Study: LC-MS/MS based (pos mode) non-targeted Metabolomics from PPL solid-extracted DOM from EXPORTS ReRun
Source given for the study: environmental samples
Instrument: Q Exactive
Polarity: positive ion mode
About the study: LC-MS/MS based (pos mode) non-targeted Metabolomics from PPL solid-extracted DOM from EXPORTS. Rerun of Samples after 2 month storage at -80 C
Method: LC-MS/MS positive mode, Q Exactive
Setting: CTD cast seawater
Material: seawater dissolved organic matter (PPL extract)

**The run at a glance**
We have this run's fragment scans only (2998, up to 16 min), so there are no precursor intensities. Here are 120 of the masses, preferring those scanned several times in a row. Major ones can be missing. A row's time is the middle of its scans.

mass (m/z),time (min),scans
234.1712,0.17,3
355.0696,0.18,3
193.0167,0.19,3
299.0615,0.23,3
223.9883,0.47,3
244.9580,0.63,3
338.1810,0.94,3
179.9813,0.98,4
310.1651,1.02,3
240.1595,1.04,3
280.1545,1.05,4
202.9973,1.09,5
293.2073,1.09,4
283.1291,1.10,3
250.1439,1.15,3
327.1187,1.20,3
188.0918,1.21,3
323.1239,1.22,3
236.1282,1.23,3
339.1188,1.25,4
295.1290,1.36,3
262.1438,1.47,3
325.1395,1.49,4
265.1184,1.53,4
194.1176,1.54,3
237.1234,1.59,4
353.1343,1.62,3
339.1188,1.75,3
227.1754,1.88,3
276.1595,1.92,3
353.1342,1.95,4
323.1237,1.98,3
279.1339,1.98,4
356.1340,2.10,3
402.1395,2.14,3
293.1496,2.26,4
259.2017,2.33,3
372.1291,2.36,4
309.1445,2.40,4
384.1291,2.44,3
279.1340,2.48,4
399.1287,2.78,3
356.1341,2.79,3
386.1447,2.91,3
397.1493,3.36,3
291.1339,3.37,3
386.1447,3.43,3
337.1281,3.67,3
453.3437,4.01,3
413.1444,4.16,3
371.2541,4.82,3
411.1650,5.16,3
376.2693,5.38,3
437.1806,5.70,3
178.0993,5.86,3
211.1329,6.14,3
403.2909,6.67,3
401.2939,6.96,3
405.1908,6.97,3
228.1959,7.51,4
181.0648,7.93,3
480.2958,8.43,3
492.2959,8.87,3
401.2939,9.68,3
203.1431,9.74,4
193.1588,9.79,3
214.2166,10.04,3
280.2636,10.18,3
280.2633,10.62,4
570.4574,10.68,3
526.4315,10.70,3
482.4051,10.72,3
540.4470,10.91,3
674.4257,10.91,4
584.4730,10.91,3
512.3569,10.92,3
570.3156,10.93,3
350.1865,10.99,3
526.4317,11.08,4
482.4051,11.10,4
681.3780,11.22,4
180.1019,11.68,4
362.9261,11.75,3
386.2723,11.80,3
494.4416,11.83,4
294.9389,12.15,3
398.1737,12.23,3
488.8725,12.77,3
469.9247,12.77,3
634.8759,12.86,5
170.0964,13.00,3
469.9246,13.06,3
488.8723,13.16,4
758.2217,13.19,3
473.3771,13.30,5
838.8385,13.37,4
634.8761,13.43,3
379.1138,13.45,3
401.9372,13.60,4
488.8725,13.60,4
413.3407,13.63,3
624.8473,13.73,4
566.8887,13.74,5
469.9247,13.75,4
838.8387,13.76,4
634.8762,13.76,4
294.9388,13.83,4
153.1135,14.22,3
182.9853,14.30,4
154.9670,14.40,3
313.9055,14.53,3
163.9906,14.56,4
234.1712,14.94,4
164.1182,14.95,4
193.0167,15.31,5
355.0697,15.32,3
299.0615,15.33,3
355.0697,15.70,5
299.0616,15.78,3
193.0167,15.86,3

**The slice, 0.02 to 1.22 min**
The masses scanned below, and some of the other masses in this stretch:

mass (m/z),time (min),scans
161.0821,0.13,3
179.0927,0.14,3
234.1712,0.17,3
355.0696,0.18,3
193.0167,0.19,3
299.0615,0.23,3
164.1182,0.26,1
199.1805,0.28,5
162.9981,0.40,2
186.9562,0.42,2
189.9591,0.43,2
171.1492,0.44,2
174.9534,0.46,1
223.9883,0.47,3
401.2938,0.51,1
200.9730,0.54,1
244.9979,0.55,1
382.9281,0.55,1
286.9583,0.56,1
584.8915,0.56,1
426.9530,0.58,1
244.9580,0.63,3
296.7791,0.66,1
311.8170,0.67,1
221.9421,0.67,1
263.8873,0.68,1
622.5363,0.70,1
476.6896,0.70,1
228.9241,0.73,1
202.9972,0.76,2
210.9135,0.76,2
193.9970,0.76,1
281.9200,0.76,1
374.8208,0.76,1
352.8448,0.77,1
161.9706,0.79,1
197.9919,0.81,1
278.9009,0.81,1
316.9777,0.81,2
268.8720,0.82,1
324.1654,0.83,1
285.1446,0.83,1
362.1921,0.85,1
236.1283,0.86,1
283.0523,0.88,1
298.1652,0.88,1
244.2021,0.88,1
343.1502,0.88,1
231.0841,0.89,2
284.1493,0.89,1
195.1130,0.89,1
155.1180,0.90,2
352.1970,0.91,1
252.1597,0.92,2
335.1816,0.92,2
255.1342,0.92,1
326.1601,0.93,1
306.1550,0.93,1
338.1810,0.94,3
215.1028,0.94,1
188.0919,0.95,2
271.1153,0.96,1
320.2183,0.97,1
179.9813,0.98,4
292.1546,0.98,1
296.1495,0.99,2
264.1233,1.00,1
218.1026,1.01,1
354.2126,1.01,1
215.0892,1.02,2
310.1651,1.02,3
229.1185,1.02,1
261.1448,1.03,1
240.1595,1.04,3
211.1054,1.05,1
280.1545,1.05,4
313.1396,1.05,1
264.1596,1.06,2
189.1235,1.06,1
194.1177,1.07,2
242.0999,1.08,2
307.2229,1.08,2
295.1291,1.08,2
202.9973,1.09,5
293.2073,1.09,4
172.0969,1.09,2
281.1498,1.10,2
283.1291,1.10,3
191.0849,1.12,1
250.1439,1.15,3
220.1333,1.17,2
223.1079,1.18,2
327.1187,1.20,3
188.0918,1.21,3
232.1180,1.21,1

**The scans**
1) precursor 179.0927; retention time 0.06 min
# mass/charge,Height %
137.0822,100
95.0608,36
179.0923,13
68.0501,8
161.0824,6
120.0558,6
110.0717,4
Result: Ion formula C8H11N4O+; adduct and structure open. Confidence 1.00.
Fragment ions: 179.0923 C8H11N4O+ precursor | 161.0824 C8H9N4+ | 137.0822 C6H9N4+ | 120.0558 C6H6N3+ | 110.0717 C5H8N3+ | 95.0608 C5H7N2+ | 68.0501 C4H6N+

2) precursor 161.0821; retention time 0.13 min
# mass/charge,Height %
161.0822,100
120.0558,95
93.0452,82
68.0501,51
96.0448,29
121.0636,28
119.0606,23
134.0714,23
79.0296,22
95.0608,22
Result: Ion formula C8H9N4+; adduct and structure open. Confidence 1.00.
Fragment ions: 161.0822 C8H9N4+ precursor | 134.0714 C7H8N3+ | 121.0636 C6H7N3+• | 120.0558 C6H6N3+ | 119.0606 C7H7N2+ | 95.0608 C5H7N2+ | 93.0452 C5H5N2+ | 79.0296 C4H3N2+ | 68.0501 C4H6N+

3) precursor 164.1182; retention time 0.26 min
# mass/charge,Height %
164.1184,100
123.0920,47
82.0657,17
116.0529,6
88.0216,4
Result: Ion formula C9H14N3+; adduct and structure open. Confidence 1.00.
Fragment ions: 164.1184 C9H14N3+ precursor | 123.0920 C7H11N2+ | 82.0657 C5H8N+

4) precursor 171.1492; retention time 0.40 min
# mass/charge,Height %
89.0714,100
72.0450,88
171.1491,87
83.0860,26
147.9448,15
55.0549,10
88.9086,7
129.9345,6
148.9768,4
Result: Likely formula C9H18N2O ([M+H]+, ion C9H19N2O+). Confidence 0.98.
Chance of each structure for C9H18N2O [M+H]+: 3-Cyclohexyl-1,1-dimethylurea, CN(C)C(=O)NC1CCCCC1, p=36% | something else, p=64%
Fragment ions: 171.1491 C9H19N2O+ precursor | 89.0714 C3H9N2O+ | 83.0860 C6H11+ | 72.0450 C3H6NO+ | 55.0549 C4H7+

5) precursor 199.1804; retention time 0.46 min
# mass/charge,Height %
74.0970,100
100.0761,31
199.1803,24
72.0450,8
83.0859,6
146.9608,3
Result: Likely formula C11H22N2O ([M+H]+, ion C11H23N2O+). Confidence 0.96.
Chance of each structure for C11H22N2O [M+H]+: 3-cyclohexyl-1,1-diethylurea, CCN(CC)C(=O)NC1CCCCC1, p=20% | something else, p=80%
Fragment ions: 199.1803 C11H23N2O+ precursor | 100.0761 C5H10NO+ | 83.0859 C6H11+ | 74.0970 C4H12N+ | 72.0450 C3H6NO+

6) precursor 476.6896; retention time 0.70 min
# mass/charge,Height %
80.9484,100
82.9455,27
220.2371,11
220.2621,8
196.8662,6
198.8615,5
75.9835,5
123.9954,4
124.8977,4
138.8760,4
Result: Reads as inorganic or metal-containing ion. Confidence 0.80.

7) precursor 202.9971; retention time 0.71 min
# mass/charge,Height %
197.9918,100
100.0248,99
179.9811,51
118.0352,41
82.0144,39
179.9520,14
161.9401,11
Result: Reads as magnesium adduct ion (MgC4H7N2O4S+). Confidence 0.50.

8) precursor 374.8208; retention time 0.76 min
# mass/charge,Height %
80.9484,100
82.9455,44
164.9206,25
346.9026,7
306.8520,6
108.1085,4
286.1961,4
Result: Reads as inorganic or metal-containing ion. Confidence 0.65.

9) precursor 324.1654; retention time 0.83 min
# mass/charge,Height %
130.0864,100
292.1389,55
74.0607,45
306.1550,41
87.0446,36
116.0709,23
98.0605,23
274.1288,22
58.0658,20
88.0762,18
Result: Likely formula C13H25NO8 ([M+H]+, ion C13H26NO8+). Confidence 0.95.
Fragment ions: 306.1550 C13H24NO7+ | 274.1288 C12H20NO6+ | 130.0864 C6H12NO2+ | 116.0709 C5H10NO2+ | 98.0605 C5H8NO+ | 88.0762 C4H10NO+ | 87.0446 C4H7O2+ | 74.0607 C3H8NO+ | 58.0658 C3H8N+

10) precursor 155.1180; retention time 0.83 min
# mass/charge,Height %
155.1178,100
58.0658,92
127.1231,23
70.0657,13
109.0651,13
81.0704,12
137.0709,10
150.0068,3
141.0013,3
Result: Ion formula C8H15N2O+; adduct and structure open. Confidence 0.97.
Fragment ions: 155.1178 C8H15N2O+ precursor | 127.1231 C7H15N2+ | 109.0651 C7H9O+ | 81.0704 C6H9+ | 70.0657 C4H8N+ | 58.0658 C3H8N+

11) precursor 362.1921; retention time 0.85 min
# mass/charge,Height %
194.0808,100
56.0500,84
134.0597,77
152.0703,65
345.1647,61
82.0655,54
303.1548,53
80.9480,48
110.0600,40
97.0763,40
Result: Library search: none. No formula scored well. By mass alone: 110.0600 C6H8NO+, 97.0763 C5H9N2+, 82.0655 C5H8N+, 56.0500 C3H6N+.

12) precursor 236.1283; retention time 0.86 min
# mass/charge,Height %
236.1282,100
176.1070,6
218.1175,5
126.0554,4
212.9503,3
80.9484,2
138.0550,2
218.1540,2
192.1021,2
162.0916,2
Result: Ion formula C13H18NO3+; adduct and structure open. Confidence 0.99.
Fragment ions: 236.1282 C13H18NO3+ precursor | 218.1175 C13H16NO2+ | 192.1021 C11H14NO2+ | 176.1070 C11H14NO+ | 162.0916 C10H12NO+ | 138.0550 C7H8NO2+ | 126.0554 C6H8NO2+

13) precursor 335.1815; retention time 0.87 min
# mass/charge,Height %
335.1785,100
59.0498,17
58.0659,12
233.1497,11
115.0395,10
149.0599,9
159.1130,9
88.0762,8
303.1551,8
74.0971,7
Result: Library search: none. No formula scored well. By mass alone: 159.1130 C7H15N2O2+, 115.0395 C5H7O3+, 88.0762 C4H10NO+, 74.0971 C4H12N+.

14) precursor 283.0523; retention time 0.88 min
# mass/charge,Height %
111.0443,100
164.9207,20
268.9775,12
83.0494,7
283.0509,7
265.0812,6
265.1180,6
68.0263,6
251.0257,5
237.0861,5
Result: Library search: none. Candidate ion formulas, none certain: C17H12ClO2+ 0.45. By mass alone: 83.0494 C5H7O+.

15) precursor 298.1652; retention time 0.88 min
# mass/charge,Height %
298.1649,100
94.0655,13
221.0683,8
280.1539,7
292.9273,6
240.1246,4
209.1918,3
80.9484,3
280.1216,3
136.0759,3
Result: Best ion formula, uncertain: C15H24NO5+.

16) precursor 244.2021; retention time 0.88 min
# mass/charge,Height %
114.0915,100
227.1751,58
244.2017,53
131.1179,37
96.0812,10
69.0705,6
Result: Ion formula C12H26N3O2+; adduct and structure open. Confidence 1.00.
Fragment ions: 244.2017 C12H26N3O2+ precursor | 227.1751 C12H23N2O2+ | 131.1179 C6H15N2O+ | 114.0915 C6H12NO+ | 96.0812 C6H10N+ | 69.0705 C5H9+

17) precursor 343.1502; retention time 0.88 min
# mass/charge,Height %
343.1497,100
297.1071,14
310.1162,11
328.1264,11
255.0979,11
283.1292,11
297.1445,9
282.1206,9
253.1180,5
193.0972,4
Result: Likely formula C15H22N2O7 ([M+H]+, ion C15H23N2O7+). Confidence 0.96.
Fragment ions: 343.1497 C15H23N2O7+ precursor | 310.1162 C14H18N2O6+• | 297.1445 C14H21N2O5+ | 283.1292 C13H19N2O5+ | 255.0979 C11H15N2O5+ | 193.0972 C10H13N2O2+

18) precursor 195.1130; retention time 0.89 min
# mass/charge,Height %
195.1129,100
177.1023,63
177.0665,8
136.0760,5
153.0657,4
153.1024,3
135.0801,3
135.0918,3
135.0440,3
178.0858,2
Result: Ion formula C10H15N2O2+; adduct and structure open. Confidence 1.00.
Chance of each structure for C10H14N2O2 [M+H]+: Laccarin, CC(O)=C1C(O)=NC2C1=NCCC2C, p=11% | something else, p=89%
Fragment ions: 195.1129 C10H15N2O2+ precursor | 177.1023 C10H13N2O+ | 153.1024 C8H13N2O+ | 153.0657 C7H9N2O2+ | 136.0760 C8H10NO+ | 135.0918 C8H11N2+ | 135.0801 C9H11O+ | 135.0440 C8H7O2+

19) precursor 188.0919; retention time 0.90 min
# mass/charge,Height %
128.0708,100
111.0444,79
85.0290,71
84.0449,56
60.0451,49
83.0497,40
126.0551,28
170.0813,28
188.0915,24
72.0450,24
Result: Ion formula C8H14NO4+; adduct and structure open. Confidence 1.00.
Fragment ions: 188.0915 C8H14NO4+ precursor | 170.0813 C8H12NO3+ | 128.0708 C6H10NO2+ | 126.0551 C6H8NO2+ | 111.0444 C6H7O2+ | 85.0290 C4H5O2+ | 84.0449 C4H6NO+ | 83.0497 C5H7O+ | 72.0450 C3H6NO+ | 60.0451 C2H6NO+

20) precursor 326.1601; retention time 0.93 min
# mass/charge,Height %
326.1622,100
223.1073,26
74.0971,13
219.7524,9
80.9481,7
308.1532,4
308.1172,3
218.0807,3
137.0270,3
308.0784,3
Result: Best ion formula, uncertain: C16H24NO6+. The call may need more than this one scan.

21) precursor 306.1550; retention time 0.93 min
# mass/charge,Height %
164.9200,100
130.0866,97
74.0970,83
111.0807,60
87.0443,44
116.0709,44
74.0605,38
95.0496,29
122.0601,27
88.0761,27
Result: Best ion formula, uncertain: C13H24NO7+. Another ion of the same compound would help confirm this. Confidence 0.60.
Fragment ions: 130.0866 C6H12NO2+ | 122.0601 C7H8NO+ | 116.0709 C5H10NO2+ | 111.0807 C7H11O+ | 95.0496 C6H7O+ | 88.0761 C4H10NO+ | 87.0443 C4H7O2+ | 74.0970 C4H12N+ | 74.0605 C3H8NO+

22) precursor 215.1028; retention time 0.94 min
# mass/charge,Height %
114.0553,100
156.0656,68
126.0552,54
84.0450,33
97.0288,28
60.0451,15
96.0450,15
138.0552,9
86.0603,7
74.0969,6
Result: Ion formula C9H15N2O4+; adduct and structure open. Confidence 0.99.
Fragment ions: 156.0656 C7H10NO3+ | 138.0552 C7H8NO2+ | 126.0552 C6H8NO2+ | 114.0553 C5H8NO2+ | 97.0288 C5H5O2+ | 96.0450 C5H6NO+ | 86.0603 C4H8NO+ | 84.0450 C4H6NO+ | 74.0969 C4H12N+ | 60.0451 C2H6NO+

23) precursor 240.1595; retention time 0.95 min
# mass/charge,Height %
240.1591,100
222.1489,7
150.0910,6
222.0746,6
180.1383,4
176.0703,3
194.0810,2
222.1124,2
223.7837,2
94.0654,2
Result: Ion formula C13H22NO3+; adduct and structure open. Confidence 0.95.
Fragment ions: 240.1591 C13H22NO3+ precursor | 222.1489 C13H20NO2+ | 180.1383 C11H18NO+ | 150.0910 C9H12NO+ | 94.0654 C6H8N+

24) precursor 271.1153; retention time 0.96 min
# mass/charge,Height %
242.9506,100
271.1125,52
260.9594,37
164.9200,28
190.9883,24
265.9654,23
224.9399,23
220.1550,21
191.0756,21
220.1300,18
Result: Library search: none. No formula scored well.

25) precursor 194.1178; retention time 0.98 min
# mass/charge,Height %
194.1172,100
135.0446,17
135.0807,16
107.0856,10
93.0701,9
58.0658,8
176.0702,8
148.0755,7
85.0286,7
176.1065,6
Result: Ion formula C11H16NO2+; adduct and structure open. Confidence 0.96.
Fragment ions: 194.1172 C11H16NO2+ precursor | 148.0755 C9H10NO+ | 135.0807 C9H11O+ | 135.0446 C8H7O2+ | 107.0856 C8H11+ | 93.0701 C7H9+ | 85.0286 C4H5O2+ | 58.0658 C3H8N+

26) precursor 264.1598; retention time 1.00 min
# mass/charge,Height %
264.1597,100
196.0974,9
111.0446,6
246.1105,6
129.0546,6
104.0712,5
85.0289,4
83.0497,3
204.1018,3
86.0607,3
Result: Ion formula C15H22NO3+; adduct and structure open. Confidence 0.99.
Fragment ions: 264.1597 C15H22NO3+ precursor | 204.1018 C12H14NO2+ | 196.0974 C10H14NO3+ | 129.0546 C6H9O3+ | 111.0446 C6H7O2+ | 104.0712 C4H10NO2+ | 86.0607 C4H8NO+ | 85.0289 C4H5O2+ | 83.0497 C5H7O+

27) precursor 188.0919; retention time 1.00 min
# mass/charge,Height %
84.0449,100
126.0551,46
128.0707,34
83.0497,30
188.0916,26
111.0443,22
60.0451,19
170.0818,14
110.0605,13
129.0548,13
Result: Ion formula C8H14NO4+; adduct and structure open. Confidence 1.00. Likely class: Organooxygen compounds.
Fragment ions: 188.0916 C8H14NO4+ precursor | 170.0818 C8H12NO3+ | 129.0548 C6H9O3+ | 128.0707 C6H10NO2+ | 126.0551 C6H8NO2+ | 111.0443 C6H7O2+ | 110.0605 C6H8NO+ | 84.0449 C4H6NO+ | 83.0497 C5H7O+ | 60.0451 C2H6NO+

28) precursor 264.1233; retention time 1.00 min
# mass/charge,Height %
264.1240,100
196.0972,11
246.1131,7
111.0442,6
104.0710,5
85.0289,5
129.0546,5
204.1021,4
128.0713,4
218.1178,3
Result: Ion formula C14H18NO4+; adduct and structure open. Confidence 0.98.
Fragment ions: 264.1240 C14H18NO4+ precursor | 246.1131 C14H16NO3+ | 218.1178 C13H16NO2+ | 204.1021 C12H14NO2+ | 196.0972 C10H14NO3+ | 129.0546 C6H9O3+ | 128.0713 C6H10NO2+ | 111.0442 C6H7O2+ | 104.0710 C4H10NO2+ | 85.0289 C4H5O2+

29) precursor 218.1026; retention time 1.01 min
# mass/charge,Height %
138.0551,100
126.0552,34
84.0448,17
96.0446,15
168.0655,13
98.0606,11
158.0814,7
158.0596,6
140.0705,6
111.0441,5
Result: Ion formula C9H16NO5+; adduct and structure open. Confidence 0.93.
Chance of each structure: COC1C(O)C(CO)OC(O)C1NC(C)=O as [M+H-H2O]+, p=7% | COCC1OC(O)C(NC(C)=O)C(O)C1O as [M+H-H2O]+, p=5% | COC1C(CO)OC(O)C(NC(C)=O)C1O as [M+H-H2O]+, p=4% | COC1C2COC(O2)C(NC(C)=O)C1O as [M+H]+, p=3% | something else, p=81%
Fragment ions: 168.0655 C8H10NO3+ | 158.0814 C7H12NO3+ | 140.0705 C7H10NO2+ | 138.0551 C7H8NO2+ | 126.0552 C6H8NO2+ | 111.0441 C6H7O2+ | 98.0606 C5H8NO+ | 96.0446 C5H6NO+ | 84.0448 C4H6NO+

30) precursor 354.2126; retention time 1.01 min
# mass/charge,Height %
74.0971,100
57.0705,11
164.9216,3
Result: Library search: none. Candidate ion formulas, none certain: C15H32NO8+ 0.40. By mass alone: 74.0971 C4H12N+, 57.0705 C4H9+.

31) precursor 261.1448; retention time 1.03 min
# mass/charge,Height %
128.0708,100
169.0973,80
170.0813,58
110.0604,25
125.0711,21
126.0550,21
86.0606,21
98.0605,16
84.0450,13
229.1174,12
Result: Likely formula C11H20N2O5 ([M+H]+, ion C11H21N2O5+). Confidence 0.96.
Fragment ions: 170.0813 C8H12NO3+ | 169.0973 C8H13N2O2+ | 128.0708 C6H10NO2+ | 126.0550 C6H8NO2+ | 125.0711 C6H9N2O+ | 110.0604 C6H8NO+ | 98.0605 C5H8NO+ | 86.0606 C4H8NO+ | 84.0450 C4H6NO+

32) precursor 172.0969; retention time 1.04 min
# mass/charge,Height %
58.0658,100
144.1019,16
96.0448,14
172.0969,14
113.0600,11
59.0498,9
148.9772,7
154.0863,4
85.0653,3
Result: Ion formula C8H14NO3+; adduct and structure open. Confidence 0.94.
Fragment ions: 172.0969 C8H14NO3+ precursor | 154.0863 C8H12NO2+ | 144.1019 C7H14NO2+ | 113.0600 C6H9O2+ | 96.0448 C5H6NO+ | 59.0498 C3H7O+ | 58.0658 C3H8N+

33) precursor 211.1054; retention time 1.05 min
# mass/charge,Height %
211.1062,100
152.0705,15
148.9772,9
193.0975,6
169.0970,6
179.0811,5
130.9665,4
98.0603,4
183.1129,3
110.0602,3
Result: Ion formula C8H16N2NaO3+; adduct and structure open. Another ion of the same compound would help confirm this. Confidence 0.98.
Fragment ions: 211.1062 C8H16N2NaO3+ precursor | 169.0970 C8H13N2O2+ | 152.0705 C8H10NO2+ | 110.0602 C6H8NO+ | 98.0603 C5H8NO+

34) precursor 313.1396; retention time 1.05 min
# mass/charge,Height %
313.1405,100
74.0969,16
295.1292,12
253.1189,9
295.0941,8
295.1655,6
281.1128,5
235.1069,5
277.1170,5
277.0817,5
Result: Best ion formula, uncertain: C14H21N2O6+. Another ion of the same compound would help confirm this. Confidence 0.89.
Fragment ions: 313.1405 C14H21N2O6+ precursor | 295.1292 C14H19N2O5+ | 253.1189 C12H17N2O4+ | 74.0969 C4H12N+

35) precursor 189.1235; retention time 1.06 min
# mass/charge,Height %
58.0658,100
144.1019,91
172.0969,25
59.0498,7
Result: Ion formula C8H17N2O3+; adduct and structure open. Confidence 1.00.
Fragment ions: 172.0969 C8H14NO3+ | 144.1019 C7H14NO2+ | 59.0498 C3H7O+ | 58.0658 C3H8N+

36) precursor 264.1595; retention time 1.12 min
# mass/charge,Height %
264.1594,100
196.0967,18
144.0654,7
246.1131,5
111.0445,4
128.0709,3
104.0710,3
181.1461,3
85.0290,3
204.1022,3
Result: Ion formula C15H22NO3+; adduct and structure open. Confidence 0.95.
Fragment ions: 264.1594 C15H22NO3+ precursor | 204.1022 C12H14NO2+ | 196.0967 C10H14NO3+ | 144.0654 C6H10NO3+ | 128.0709 C6H10NO2+ | 111.0445 C6H7O2+ | 104.0710 C4H10NO2+ | 85.0290 C4H5O2+

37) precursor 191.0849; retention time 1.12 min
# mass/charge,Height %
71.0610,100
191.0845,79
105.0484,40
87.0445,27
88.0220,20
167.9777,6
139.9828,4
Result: Likely formula C7H14N2O2S ([M+H]+, ion C7H15N2O2S+). Confidence 0.78.
Fragment ions: 191.0845 C7H15N2O2S+ precursor | 105.0484 C3H9N2S+ | 88.0220 C3H6NS+ | 87.0445 C4H7O2+ | 71.0610 C3H7N2+

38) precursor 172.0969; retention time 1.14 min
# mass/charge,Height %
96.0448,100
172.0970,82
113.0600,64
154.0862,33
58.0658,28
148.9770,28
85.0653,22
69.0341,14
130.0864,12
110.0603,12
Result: Ion formula C8H14NO3+; adduct and structure open. Confidence 0.99.
Fragment ions: 172.0970 C8H14NO3+ precursor | 154.0862 C8H12NO2+ | 130.0864 C6H12NO2+ | 113.0600 C6H9O2+ | 110.0603 C6H8NO+ | 96.0448 C5H6NO+ | 85.0653 C5H9O+ | 69.0341 C4H5O+ | 58.0658 C3H8N+

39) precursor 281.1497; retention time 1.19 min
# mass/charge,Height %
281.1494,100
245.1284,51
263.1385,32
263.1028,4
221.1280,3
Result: Ion formula C14H21N2O4+; adduct and structure open. Confidence 0.99.
Chance of each structure for C14H20N2O4 [M+H]+: NCCCC(NC(Cc1ccccc1)C(=O)O)C(=O)O, p=16% | 2,5-bis(propylamino)terephthalic acid, CCCNc1cc(C(=O)O)c(NCCC)cc1C(=O)O, p=9% | something else, p=75%
Fragment ions: 281.1494 C14H21N2O4+ precursor | 245.1284 C14H17N2O2+

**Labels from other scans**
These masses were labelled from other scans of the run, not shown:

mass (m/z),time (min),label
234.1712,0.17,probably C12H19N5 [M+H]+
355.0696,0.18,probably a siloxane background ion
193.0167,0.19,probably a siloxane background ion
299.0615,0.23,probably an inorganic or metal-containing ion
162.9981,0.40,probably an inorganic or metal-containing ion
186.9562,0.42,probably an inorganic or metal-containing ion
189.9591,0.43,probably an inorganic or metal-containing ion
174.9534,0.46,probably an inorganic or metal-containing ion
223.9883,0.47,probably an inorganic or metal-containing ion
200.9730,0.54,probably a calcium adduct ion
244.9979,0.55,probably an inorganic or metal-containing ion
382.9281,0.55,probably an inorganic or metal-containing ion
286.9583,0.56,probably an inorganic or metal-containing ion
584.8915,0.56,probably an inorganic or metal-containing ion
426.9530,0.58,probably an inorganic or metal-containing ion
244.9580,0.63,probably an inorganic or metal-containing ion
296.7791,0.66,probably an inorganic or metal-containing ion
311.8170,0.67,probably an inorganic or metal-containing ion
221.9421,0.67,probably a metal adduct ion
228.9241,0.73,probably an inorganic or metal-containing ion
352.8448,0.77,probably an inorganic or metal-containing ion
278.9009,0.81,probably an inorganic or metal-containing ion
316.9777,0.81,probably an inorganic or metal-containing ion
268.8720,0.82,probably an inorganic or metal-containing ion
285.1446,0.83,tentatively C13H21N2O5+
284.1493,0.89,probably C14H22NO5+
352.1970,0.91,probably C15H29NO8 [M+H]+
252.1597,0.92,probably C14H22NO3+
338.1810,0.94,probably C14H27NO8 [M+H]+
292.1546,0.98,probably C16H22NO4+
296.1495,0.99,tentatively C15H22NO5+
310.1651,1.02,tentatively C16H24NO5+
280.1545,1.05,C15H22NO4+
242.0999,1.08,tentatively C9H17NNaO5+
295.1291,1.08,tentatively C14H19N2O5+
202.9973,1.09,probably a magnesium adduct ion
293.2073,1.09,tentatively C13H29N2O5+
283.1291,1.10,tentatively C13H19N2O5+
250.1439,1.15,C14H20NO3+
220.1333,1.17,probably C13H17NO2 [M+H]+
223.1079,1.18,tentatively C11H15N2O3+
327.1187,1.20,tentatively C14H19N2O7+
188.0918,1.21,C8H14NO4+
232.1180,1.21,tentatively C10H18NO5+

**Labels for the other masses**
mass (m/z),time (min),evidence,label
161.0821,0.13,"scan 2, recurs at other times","C8H9N4+ (perhaps background, or a peak's tail)"
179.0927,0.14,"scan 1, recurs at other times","C8H11N4O+ (perhaps background, or a peak's tail)"
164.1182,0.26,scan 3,C9H14N3+
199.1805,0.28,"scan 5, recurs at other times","probably C11H22N2O [M+H]+ (perhaps background, or a peak's tail)"
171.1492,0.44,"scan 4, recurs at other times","probably C9H18N2O [M+H]+ (perhaps background, or a peak's tail)"
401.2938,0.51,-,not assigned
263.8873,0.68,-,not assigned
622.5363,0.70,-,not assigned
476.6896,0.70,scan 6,probably an inorganic or metal-containing ion
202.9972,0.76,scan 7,probably a magnesium adduct ion
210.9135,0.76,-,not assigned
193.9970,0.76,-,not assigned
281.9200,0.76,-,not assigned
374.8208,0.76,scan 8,probably an inorganic or metal-containing ion
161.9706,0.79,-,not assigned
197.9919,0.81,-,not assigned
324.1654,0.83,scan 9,probably C13H25NO8 [M+H]+
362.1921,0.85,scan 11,not assigned
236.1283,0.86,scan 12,C13H18NO3+
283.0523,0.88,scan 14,not assigned
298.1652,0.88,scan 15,tentatively C15H24NO5+
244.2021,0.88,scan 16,C12H26N3O2+
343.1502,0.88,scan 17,probably C15H22N2O7 [M+H]+
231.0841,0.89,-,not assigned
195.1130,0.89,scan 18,C10H15N2O2+
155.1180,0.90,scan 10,C8H15N2O+
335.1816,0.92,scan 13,not assigned
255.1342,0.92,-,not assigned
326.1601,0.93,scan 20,tentatively C16H24NO6+
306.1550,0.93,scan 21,tentatively C13H24NO7+
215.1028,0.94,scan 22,C9H15N2O4+
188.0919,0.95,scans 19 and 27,C8H14NO4+
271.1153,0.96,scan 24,not assigned
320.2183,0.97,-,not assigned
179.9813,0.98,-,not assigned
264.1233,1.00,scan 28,C14H18NO4+
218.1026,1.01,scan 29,C9H16NO5+
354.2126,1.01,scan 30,not assigned
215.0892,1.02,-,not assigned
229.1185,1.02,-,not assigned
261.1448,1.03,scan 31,probably C11H20N2O5 [M+H]+
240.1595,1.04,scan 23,C13H22NO3+
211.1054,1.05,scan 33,probably C8H16N2NaO3+
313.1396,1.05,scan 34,tentatively C14H21N2O6+
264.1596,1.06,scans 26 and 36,C15H22NO3+
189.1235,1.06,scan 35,C8H17N2O3+
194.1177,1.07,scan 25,C11H16NO2+
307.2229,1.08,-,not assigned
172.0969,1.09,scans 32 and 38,C8H14NO3+
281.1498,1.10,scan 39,C14H21N2O4+
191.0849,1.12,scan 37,probably C7H14N2O2S [M+H]+